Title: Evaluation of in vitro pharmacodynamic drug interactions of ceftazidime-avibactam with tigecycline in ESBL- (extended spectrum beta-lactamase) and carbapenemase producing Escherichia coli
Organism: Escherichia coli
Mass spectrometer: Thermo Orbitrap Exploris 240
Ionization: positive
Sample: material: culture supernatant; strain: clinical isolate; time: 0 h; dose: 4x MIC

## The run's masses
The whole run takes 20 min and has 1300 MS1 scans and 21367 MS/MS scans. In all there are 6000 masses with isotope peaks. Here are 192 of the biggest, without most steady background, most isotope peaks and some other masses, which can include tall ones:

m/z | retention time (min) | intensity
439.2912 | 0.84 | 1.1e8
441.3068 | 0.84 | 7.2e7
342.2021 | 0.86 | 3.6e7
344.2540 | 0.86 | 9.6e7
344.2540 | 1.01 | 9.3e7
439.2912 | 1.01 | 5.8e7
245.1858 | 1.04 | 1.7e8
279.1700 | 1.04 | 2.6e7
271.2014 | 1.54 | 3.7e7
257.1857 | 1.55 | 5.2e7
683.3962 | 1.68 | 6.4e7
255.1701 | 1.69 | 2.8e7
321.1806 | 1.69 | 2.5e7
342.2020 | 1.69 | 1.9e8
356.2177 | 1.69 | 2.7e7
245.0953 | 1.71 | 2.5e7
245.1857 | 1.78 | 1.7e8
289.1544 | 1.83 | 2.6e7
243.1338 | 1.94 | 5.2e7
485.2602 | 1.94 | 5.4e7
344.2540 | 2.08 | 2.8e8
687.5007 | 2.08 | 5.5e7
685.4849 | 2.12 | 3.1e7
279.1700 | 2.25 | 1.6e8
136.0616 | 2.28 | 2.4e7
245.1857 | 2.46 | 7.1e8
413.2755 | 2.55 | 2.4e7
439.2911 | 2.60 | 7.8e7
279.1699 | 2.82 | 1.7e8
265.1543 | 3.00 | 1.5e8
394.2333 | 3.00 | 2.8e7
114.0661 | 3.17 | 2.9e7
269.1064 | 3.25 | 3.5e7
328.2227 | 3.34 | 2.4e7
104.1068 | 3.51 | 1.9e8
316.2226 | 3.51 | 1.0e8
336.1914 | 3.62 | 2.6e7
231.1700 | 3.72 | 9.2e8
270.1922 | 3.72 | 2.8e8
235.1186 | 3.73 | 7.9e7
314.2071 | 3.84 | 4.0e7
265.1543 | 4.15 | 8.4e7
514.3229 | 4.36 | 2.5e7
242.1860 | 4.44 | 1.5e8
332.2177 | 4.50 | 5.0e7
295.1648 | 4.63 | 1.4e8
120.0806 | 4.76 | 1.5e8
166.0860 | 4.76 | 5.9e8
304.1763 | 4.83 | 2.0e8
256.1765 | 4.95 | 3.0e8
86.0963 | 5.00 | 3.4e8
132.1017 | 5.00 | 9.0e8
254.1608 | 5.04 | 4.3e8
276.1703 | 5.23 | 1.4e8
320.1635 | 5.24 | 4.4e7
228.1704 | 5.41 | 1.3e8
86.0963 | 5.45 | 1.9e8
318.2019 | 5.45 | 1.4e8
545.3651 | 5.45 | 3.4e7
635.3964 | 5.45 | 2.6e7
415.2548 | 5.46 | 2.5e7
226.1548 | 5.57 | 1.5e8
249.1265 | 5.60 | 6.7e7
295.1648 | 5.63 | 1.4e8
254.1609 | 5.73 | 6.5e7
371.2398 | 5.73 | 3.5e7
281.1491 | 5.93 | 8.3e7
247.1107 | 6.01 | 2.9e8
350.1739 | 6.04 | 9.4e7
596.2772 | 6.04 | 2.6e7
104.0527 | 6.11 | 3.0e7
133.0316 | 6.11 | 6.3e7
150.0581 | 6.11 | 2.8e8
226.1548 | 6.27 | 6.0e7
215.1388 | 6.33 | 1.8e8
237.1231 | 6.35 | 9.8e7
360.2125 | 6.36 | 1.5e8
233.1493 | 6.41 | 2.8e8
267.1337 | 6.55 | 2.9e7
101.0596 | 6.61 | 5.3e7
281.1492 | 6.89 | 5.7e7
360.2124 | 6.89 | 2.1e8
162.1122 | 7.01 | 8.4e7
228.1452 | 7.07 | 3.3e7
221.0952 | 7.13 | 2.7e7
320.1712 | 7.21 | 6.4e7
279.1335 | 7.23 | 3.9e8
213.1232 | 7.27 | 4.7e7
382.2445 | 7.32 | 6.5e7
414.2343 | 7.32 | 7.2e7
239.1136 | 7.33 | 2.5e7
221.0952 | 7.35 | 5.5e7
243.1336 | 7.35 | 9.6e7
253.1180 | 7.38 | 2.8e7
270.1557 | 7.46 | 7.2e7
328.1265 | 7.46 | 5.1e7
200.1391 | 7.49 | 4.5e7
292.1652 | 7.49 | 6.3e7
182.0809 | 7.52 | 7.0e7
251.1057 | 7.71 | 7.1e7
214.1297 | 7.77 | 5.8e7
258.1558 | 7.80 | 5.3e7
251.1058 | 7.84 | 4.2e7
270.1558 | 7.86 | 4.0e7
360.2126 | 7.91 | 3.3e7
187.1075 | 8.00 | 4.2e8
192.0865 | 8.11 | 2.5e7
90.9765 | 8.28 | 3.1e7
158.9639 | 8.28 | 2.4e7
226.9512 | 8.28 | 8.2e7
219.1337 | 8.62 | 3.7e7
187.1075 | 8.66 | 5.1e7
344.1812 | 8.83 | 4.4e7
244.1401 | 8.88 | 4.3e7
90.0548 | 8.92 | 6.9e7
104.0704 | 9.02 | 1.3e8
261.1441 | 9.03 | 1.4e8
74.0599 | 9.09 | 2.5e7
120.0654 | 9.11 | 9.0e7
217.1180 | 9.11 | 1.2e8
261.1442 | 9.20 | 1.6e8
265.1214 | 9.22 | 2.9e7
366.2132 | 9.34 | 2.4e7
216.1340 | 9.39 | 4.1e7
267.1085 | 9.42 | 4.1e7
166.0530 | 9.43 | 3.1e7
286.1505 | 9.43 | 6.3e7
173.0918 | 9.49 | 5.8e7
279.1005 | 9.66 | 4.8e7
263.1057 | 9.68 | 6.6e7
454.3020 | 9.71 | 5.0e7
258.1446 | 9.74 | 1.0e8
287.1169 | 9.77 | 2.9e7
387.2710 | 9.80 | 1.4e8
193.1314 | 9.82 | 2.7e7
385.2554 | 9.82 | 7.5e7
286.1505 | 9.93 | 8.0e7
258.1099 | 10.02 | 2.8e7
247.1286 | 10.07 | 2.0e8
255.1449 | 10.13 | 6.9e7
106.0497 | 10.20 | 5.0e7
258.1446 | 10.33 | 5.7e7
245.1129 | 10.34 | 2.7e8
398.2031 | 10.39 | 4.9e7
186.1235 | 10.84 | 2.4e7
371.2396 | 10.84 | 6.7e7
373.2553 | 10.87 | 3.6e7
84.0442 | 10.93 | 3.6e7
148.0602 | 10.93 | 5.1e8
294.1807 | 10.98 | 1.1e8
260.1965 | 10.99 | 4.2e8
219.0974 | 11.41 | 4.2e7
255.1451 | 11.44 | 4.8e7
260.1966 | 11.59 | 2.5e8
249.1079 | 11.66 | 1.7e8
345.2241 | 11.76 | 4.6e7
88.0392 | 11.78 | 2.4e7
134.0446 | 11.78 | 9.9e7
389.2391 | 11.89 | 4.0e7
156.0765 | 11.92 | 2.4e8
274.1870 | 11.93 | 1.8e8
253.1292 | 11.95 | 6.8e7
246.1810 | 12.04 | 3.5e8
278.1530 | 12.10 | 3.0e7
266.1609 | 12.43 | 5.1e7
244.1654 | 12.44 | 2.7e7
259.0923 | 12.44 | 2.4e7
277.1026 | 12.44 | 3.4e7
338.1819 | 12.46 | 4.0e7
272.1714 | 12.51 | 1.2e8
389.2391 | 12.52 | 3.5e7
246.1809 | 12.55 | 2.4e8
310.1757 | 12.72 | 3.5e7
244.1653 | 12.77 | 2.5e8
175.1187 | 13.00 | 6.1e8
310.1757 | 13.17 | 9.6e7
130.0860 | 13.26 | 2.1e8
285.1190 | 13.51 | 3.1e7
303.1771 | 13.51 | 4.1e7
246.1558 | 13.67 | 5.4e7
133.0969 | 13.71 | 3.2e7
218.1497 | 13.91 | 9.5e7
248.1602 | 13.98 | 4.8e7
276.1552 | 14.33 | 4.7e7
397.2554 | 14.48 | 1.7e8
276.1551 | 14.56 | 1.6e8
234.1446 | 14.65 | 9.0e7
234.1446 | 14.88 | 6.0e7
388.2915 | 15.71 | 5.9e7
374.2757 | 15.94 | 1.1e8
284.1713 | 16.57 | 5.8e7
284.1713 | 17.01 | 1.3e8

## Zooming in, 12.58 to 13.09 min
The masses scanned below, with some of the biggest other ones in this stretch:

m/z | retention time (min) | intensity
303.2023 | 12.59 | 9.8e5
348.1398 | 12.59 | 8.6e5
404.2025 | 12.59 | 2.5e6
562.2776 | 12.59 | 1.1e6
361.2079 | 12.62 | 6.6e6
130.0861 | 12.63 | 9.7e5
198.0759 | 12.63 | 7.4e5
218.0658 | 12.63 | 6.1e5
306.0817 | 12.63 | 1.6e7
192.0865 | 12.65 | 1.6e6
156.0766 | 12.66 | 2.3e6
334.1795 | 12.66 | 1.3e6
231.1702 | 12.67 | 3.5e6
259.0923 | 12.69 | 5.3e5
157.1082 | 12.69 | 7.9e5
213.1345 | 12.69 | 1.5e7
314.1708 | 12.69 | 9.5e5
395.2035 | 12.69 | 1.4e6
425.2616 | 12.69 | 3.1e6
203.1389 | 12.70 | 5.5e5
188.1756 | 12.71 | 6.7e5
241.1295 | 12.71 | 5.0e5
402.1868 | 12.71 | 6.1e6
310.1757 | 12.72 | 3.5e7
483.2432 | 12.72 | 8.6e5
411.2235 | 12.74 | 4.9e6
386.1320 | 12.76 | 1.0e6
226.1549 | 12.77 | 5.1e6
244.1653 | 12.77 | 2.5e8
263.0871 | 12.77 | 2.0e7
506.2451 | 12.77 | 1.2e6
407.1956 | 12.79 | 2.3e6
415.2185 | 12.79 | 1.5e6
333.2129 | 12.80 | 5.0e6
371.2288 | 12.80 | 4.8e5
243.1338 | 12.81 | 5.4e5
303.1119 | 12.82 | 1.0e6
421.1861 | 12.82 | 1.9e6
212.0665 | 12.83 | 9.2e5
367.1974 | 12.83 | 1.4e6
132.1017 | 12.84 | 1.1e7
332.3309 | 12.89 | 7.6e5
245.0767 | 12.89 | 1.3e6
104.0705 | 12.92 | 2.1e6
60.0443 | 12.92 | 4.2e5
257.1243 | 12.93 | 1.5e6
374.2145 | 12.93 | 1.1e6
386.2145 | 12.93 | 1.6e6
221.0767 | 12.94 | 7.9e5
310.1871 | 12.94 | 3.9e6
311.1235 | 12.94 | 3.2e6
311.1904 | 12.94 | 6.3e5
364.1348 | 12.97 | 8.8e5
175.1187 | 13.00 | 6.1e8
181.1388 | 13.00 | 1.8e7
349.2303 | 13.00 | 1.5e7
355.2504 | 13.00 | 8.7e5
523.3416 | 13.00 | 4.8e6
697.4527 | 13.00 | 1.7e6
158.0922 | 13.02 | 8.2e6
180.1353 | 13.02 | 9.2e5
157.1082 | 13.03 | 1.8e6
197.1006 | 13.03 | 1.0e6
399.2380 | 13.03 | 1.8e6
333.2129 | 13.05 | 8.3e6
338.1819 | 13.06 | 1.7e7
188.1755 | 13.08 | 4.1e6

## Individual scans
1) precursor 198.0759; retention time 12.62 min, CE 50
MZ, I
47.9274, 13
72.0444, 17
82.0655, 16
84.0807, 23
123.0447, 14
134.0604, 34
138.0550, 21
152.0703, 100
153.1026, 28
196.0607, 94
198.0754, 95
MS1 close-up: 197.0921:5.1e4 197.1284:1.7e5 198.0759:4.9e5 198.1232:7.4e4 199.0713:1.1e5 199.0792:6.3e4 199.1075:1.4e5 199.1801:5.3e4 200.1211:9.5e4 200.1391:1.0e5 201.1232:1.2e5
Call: Assigned ions: 152.0703 C8H10NO2+, 134.0604 C8H8NO+, 84.0807 C5H10N+. Ion C9H12NO4+, likely [M+H]+ of C9H11NO4; structure open.
Ranked candidates for C9H11NO4 [M+H]+: dopa, NC(Cc1ccc(O)c(O)c1)C(=O)O: 25%; 2-(4-hydroxy-3,5-dimethyl-6-oxo-1H-pyridin-2-yl)acetic acid, Cc1c(O)nc(CC(=O)O)c(C)c1O: 4%; 3, 4 Dihydroxy phenyl alanine, CC(Nc1ccc(O)c(O)c1)C(=O)O: 3%; something else: 68%

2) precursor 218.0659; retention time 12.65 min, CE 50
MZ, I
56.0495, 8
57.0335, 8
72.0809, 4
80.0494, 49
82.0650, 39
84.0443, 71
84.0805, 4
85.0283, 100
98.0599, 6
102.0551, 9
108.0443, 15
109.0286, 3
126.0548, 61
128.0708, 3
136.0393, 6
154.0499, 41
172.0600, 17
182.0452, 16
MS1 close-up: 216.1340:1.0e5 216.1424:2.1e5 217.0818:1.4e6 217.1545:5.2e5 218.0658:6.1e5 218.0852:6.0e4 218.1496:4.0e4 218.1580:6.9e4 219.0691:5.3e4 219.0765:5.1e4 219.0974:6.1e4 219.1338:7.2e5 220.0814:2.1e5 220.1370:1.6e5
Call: Assigned ions: 126.0548 C6H8NO2+, 85.0283 C4H5O2+, 84.0443 C4H6NO+, 80.0494 C5H6N+. Composition C8H12NO6+; not identified further.

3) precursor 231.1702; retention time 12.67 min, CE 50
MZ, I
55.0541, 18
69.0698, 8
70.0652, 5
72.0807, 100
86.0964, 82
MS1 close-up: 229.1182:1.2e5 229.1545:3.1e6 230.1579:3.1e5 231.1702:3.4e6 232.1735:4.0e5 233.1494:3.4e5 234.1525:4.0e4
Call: Assigned ions: 86.0964 C5H12N+, 72.0807 C4H10N+, 55.0541 C4H7+. Putatively ValylIsoleucine (C11H22N2O3, [M+H]+): CCC(C)C(NC(=O)C(N)C(C)C)C(=O)O Isomers are not excluded.

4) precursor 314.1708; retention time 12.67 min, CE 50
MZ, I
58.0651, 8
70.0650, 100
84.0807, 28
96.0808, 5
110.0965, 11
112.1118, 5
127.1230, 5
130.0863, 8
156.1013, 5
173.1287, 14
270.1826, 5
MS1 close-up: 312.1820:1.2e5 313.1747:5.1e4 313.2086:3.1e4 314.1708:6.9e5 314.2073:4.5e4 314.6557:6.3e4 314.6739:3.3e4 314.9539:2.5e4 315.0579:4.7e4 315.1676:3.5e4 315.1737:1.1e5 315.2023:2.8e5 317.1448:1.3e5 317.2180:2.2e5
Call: Assigned ions: 173.1287 C8H17N2O2+, 130.0863 C6H12NO2+, 110.0965 C7H12N+, 84.0807 C5H10N+, 70.0650 C4H8N+, 58.0651 C3H8N+. Ion C14H24N3O5+, likely [M+H]+ of C14H23N3O5; structure open. Class: Carboxylic acids and derivatives.

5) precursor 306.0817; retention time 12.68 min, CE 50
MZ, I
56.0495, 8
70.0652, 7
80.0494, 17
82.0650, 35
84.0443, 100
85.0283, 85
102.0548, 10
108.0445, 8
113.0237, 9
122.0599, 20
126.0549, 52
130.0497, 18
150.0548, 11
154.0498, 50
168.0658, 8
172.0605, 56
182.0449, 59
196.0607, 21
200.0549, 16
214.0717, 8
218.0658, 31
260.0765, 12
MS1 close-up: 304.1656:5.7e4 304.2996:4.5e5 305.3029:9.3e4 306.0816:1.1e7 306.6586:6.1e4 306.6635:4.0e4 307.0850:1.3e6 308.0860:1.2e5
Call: Fragments: 182.0449 C8H8NO4+, 172.0605 C7H10NO4+, 154.0498 C7H8NO3+, 126.0549 C6H8NO2+, 85.0283 C4H5O2+, 84.0443 C4H6NO+. Ion C11H16NO9+, likely [M+H]+ of C11H15NO9; structure open. Class: Carboxylic acids and derivatives.

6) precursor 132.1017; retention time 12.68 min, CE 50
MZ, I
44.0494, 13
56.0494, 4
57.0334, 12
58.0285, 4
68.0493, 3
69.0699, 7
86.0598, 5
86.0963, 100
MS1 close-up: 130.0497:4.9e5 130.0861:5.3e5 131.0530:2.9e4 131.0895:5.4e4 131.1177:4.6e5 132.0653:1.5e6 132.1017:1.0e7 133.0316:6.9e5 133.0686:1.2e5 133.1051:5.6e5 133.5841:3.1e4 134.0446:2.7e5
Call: Fragments: 86.0963 C5H12N+, 44.0494 C2H6N+. Formula C6H13NO2, ion [M+H]+. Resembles Leucine (C(C)(C)CC(N)C(=O)O) but not peak for peak; possibly an isomer. The spectrum does not separate it from Norleucine (CCCCC(N)C(=O)O).

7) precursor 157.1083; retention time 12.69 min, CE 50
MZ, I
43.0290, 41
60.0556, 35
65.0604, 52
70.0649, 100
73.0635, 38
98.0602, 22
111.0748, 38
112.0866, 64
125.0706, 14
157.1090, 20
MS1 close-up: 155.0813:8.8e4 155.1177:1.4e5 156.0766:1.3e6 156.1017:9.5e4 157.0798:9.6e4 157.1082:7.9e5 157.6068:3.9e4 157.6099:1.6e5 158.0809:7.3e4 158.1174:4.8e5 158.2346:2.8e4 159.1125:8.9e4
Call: Assigned ions: 112.0866 C5H10N3+, 98.0602 C5H8NO+, 70.0649 C4H8N+. Composition C6H13N4O+; not identified further. Class: Carboxylic acids and derivatives.

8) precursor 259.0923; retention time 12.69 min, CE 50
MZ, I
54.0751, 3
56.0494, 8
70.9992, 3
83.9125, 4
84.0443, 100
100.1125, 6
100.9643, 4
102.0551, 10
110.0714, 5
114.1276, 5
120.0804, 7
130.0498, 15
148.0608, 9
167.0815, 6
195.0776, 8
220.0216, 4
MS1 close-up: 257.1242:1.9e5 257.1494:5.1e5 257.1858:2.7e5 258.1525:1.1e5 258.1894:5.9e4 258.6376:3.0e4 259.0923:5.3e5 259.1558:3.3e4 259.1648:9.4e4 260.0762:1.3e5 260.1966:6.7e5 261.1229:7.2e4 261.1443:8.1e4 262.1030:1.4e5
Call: Fragments: 130.0498 C5H8NO3+, 84.0443 C4H6NO+. Composition C10H15N2O6+; not identified further.

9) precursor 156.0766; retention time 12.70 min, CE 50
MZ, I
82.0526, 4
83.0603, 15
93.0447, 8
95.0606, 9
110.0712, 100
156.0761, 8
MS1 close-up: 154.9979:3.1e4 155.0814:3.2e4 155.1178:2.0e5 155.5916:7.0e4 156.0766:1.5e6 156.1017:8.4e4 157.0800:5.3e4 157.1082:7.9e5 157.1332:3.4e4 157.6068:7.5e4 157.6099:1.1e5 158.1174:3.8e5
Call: Neutral losses: CH2O2 (formic acid (or H2O + CO)) to 110.0712. Marker ions: 110.0712 histidine immonium. Neutral formula C6H9N3O2 ([M+H]+); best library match histidine, SMILES NC(Cc1cnc[nH]1)C(=O)O.

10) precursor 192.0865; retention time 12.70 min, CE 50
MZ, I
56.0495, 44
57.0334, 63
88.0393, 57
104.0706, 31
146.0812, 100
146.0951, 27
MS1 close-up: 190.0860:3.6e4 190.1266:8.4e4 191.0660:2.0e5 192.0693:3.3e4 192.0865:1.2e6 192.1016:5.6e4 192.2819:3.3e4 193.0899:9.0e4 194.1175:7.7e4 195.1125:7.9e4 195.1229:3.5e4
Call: Fragments: 146.0812 C6H12NO3+, 88.0393 C3H6NO2+, 57.0334 C3H5O+. Ion C7H14NO5+, likely [M+H]+ of C7H13NO5; structure open. Class: Carboxylic acids and derivatives.
Ranked candidates for C7H13NO5 [M+H]+: CC1(C(=O)O)NC(CO)(CO)CO1: 34%; something else: 66%

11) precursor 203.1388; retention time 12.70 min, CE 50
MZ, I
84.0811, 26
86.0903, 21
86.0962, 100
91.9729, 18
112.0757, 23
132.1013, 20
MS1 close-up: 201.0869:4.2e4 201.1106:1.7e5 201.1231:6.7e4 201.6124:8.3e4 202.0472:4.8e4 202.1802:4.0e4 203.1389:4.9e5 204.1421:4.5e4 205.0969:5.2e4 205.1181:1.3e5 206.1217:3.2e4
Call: Fragments: 132.1013 C6H14NO2+, 112.0757 C6H10NO+, 86.0962 C5H12N+, 84.0811 C5H10N+. Ion C9H19N2O3+, likely [M+H]+ of C9H18N2O3; structure open.
Ranked candidates for C9H18N2O3 [M+H]+: Ala-Leu, CC(C)CC(NC(=O)C(C)N)C(=O)O: 38%; Ala-Ile, CCC(C)C(NC(=O)C(C)N)C(=O)O: 10%; something else: 52%

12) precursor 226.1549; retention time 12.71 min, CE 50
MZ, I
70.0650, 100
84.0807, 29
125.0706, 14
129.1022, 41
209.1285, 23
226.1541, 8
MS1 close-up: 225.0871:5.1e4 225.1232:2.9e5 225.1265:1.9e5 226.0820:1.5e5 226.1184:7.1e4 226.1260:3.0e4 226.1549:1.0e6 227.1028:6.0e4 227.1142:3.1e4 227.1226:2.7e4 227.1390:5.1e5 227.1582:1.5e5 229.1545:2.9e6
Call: Peaks explained: 129.1022 C6H13N2O+, 84.0807 C5H10N+, 70.0650 C4H8N+. Composition C11H20N3O2+; not identified further.

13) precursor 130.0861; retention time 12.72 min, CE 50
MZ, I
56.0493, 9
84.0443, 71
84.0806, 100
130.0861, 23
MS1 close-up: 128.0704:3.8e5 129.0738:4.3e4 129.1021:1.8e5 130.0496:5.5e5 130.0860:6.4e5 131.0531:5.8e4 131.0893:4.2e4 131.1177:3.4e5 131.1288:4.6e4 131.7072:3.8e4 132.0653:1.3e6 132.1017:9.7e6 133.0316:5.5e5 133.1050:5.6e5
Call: Peaks explained: 84.0806 C5H10N+, 84.0443 C4H6NO+, 56.0493 C3H6N+. Composition C6H12NO2+; not identified further. Possibly formed in the source.

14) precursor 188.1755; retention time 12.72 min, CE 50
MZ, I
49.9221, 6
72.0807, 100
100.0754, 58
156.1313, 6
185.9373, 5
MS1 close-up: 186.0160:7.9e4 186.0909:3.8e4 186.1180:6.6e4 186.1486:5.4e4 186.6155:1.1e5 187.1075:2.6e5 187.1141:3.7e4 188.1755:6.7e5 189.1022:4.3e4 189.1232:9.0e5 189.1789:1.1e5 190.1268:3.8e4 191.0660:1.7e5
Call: Fragments: 100.0754 C5H10NO+, 72.0807 C4H10N+. Ion C9H22N3O+, likely [M+H]+ of C9H21N3O; structure open.
Ranked candidates for C9H21N3O [M+H]+: N1-Acetylspermidine, CC(=O)NCCCNCCCCN: 43%; CNCCCNCCCNC(C)=O (in silico): 4%; Valine acylated putrescine, CC(C)C(N)C(=O)NCCCCN: 3%; something else: 50%

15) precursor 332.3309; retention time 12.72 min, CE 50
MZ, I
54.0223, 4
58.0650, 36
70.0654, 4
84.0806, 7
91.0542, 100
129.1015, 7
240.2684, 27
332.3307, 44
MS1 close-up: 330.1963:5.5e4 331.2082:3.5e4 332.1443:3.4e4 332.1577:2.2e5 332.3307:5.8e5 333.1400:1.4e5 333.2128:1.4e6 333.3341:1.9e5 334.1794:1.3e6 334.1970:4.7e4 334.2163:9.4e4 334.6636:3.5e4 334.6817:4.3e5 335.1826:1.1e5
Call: Fragment formulas: 240.2684 C16H34N+, 91.0542 C7H7+, 58.0650 C3H8N+. Composition C23H42N+; not identified further.

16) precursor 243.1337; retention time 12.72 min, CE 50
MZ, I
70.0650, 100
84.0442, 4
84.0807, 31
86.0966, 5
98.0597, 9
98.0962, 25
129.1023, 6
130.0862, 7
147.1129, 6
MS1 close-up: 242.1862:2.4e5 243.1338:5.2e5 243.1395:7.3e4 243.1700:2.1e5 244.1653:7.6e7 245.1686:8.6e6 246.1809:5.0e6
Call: Assigned product ions: 98.0962 C6H12N+, 84.0807 C5H10N+, 70.0650 C4H8N+. Ion C11H19N2O4+, likely [M+H]+ of C11H18N2O4; structure open. Class: Carboxylic acids and derivatives.

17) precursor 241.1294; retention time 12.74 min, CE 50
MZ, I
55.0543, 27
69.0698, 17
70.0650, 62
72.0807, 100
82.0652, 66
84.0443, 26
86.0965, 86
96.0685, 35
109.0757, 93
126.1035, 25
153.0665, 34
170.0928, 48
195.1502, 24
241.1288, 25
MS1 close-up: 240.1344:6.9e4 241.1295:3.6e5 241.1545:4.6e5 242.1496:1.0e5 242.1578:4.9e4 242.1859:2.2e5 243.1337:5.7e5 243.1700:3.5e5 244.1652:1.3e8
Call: Peaks explained: 109.0757 C6H9N2+, 72.0807 C4H10N+. Ion C10H17N4O3+, likely [M+H]+ of C10H16N4O3; structure open.

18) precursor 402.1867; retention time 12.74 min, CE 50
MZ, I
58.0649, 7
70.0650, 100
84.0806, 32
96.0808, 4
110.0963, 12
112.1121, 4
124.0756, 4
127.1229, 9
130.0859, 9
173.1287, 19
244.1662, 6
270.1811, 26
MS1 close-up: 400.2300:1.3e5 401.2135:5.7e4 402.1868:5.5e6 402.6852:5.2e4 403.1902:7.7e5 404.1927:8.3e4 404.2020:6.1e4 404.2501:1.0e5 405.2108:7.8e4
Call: Fragments: 84.0806 C5H10N+, 70.0650 C4H8N+. Formula C17H27N3O8 ([M+H]+), rings plus double bonds: 6. No structure assigned.

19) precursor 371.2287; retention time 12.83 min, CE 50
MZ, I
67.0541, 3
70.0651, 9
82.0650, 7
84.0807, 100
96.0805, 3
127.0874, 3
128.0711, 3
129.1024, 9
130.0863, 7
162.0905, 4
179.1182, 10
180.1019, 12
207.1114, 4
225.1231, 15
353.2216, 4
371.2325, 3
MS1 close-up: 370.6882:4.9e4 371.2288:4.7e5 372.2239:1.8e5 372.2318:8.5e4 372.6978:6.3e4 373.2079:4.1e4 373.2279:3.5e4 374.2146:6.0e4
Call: Fragments: 225.1231 C11H17N2O3+, 180.1019 C10H14NO2+, 84.0807 C5H10N+. Tentative composition C17H31N4O5+.

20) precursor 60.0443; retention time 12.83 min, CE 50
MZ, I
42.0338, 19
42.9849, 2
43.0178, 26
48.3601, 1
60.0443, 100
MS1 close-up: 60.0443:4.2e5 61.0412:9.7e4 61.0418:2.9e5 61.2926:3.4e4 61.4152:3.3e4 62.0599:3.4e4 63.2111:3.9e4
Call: Fragments: 43.0178 C2H3O+, 42.0338 C2H4N+. Composition C2H6NO+; not identified further. Possibly formed in the source.

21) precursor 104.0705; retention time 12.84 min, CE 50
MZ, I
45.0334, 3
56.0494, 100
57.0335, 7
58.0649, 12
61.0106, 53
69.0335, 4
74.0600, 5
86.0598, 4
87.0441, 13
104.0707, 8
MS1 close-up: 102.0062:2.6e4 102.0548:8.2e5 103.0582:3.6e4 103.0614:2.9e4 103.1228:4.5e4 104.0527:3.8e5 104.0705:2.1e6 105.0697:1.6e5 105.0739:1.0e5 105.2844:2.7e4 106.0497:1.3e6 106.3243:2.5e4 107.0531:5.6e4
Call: Ion C4H10NO2+, likely [M+H]+ of C4H9NO2; structure open.
Ranked candidates for C4H9NO2 [M+H]+: (3-aminooxetan-3-yl)methanol, NC1(CO)COC1: 11%; something else: 89%

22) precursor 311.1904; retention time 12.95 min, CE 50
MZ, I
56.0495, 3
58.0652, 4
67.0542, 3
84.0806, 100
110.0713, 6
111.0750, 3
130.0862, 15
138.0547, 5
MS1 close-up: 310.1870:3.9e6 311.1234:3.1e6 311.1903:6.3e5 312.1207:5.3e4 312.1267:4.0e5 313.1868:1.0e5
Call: Low-mass fragments fit 110.0713 C5H8N3+, 84.0806 C5H10N+. The spectrum may be mixed.

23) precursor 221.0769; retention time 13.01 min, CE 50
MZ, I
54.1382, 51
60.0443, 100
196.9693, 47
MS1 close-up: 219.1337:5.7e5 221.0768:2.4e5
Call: Ion C7H13N2O6+, likely [M+H]+ of C7H12N2O6; structure open. This scan alone may not settle the call.
Ranked candidates for C7H12N2O6 [M+H]+: beta-Aspartylserine, NC(CC(=O)NC(CO)C(=O)O)C(=O)O: 7%; Asp-Ser, NC(CC(=O)O)C(=O)NC(CO)C(=O)O: 4%; H-ser-asp-oh, NC(CO)C(=O)NC(CC(=O)O)C(=O)O: 3%; something else: 86%

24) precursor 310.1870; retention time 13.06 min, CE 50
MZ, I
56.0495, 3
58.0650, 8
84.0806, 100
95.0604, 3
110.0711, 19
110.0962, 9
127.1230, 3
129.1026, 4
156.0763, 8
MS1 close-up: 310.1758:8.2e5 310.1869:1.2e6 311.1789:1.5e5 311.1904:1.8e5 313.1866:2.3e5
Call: Fragments: 110.0962 C7H12N+, 110.0711 C5H8N3+, 84.0806 C5H10N+. Level 4: C14H23N5O3 | [M+H]+.

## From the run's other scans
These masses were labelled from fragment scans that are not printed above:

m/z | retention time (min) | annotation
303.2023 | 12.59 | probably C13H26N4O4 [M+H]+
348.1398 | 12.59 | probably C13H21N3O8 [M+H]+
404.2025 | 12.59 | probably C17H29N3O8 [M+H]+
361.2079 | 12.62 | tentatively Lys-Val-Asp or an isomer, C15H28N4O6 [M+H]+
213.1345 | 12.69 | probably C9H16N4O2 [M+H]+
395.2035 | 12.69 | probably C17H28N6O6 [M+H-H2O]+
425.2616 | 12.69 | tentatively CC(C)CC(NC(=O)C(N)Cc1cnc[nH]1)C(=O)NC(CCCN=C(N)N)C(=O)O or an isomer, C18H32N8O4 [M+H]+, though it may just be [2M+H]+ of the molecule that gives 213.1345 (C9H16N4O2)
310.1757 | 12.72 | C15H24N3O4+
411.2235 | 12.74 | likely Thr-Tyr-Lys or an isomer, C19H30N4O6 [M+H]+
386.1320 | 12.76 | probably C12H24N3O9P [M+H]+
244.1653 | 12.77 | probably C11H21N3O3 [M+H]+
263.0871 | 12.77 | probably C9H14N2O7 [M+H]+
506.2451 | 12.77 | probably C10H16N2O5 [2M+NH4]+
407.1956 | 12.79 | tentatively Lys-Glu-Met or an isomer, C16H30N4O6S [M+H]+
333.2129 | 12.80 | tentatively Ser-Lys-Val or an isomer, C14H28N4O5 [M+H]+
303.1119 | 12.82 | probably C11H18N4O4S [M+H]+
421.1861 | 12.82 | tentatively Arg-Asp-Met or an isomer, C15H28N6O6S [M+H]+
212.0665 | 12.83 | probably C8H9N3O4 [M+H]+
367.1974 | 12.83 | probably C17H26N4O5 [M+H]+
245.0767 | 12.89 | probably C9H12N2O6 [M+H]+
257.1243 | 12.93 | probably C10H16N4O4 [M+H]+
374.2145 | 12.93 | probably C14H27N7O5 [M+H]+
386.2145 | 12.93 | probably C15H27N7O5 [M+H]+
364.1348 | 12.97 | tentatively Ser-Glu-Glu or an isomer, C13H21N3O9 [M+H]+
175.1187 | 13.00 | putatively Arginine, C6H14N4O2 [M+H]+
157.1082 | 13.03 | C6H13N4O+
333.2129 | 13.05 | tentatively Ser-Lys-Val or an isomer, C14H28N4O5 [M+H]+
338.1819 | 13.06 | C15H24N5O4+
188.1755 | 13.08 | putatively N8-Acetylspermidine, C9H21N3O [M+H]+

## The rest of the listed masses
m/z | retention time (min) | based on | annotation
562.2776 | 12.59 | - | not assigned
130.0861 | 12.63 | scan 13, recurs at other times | C6H12NO2+ (perhaps background, or a peak's tail)
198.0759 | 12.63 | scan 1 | probably C9H11NO4 [M+H]+
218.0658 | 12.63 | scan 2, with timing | C8H12NO6+, probably an in-source fragment of the molecule that gives 306.0817 (C11H15NO9)
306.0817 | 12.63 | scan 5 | probably C11H15NO9 [M+H]+
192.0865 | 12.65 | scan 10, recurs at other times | probably C7H13NO5 [M+H]+ (perhaps background, or a peak's tail)
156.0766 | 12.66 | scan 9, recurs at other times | putatively histidine, C6H9N3O2 [M+H]+ (perhaps background, or a peak's tail)
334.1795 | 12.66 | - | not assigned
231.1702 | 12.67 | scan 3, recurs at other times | putatively ValylIsoleucine or an isomer, C11H22N2O3 [M+H]+ (perhaps background, or a peak's tail)
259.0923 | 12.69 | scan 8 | C10H15N2O6+
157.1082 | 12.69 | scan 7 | C6H13N4O+
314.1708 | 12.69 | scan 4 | probably C14H23N3O5 [M+H]+
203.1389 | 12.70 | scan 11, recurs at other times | probably C9H18N2O3 [M+H]+ (perhaps background, or a peak's tail)
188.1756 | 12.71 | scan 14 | probably C9H21N3O [M+H]+
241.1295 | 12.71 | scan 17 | probably C10H16N4O3 [M+H]+
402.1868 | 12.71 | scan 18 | probably C17H27N3O8 [M+H]+
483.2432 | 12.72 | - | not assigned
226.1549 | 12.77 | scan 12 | C11H20N3O2+
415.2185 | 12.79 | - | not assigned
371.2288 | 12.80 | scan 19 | tentatively C17H31N4O5+
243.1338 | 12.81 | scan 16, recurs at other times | probably C11H18N2O4 [M+H]+ (perhaps background, or a peak's tail)
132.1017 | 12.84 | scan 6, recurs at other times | tentatively Leucine or an isomer, C6H13NO2 [M+H]+ (perhaps background, or a peak's tail)
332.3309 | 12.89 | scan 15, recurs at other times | C23H42N+ (perhaps background, or a peak's tail)
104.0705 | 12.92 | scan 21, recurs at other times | probably C4H9NO2 [M+H]+ (perhaps background, or a peak's tail)
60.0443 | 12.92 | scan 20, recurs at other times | C2H6NO+ (perhaps background, or a peak's tail)
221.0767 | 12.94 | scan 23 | probably C7H12N2O6 [M+H]+
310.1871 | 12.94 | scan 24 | probably C14H23N5O3 [M+H]+
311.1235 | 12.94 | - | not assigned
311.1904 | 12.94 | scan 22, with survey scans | probably an isotope peak of 310.1871
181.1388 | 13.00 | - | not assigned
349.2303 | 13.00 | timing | probably [2M+H]+ of the molecule that gives 175.1187 (putatively Arginine)
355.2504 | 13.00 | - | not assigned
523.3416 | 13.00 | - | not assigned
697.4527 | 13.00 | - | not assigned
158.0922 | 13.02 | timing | probably [M+H-NH3]+ of the molecule that gives 175.1187 (putatively Arginine)
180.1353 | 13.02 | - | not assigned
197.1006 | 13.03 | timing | probably [M+Na]+ of the molecule that gives 175.1187 (putatively Arginine)
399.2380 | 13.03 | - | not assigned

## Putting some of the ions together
- At 12.63 min, 2 masses probably come from one molecule, C11H15NO9: 306.0817 [M+H]+ and 218.0658 fragment.
- At 13.00 min, 4 masses probably come from one molecule, putatively Arginine (C6H14N4O2): 175.1187 [M+H]+, 197.1006 [M+Na]+, 349.2303 [2M+H]+ and 158.0922 [M+H-NH3]+.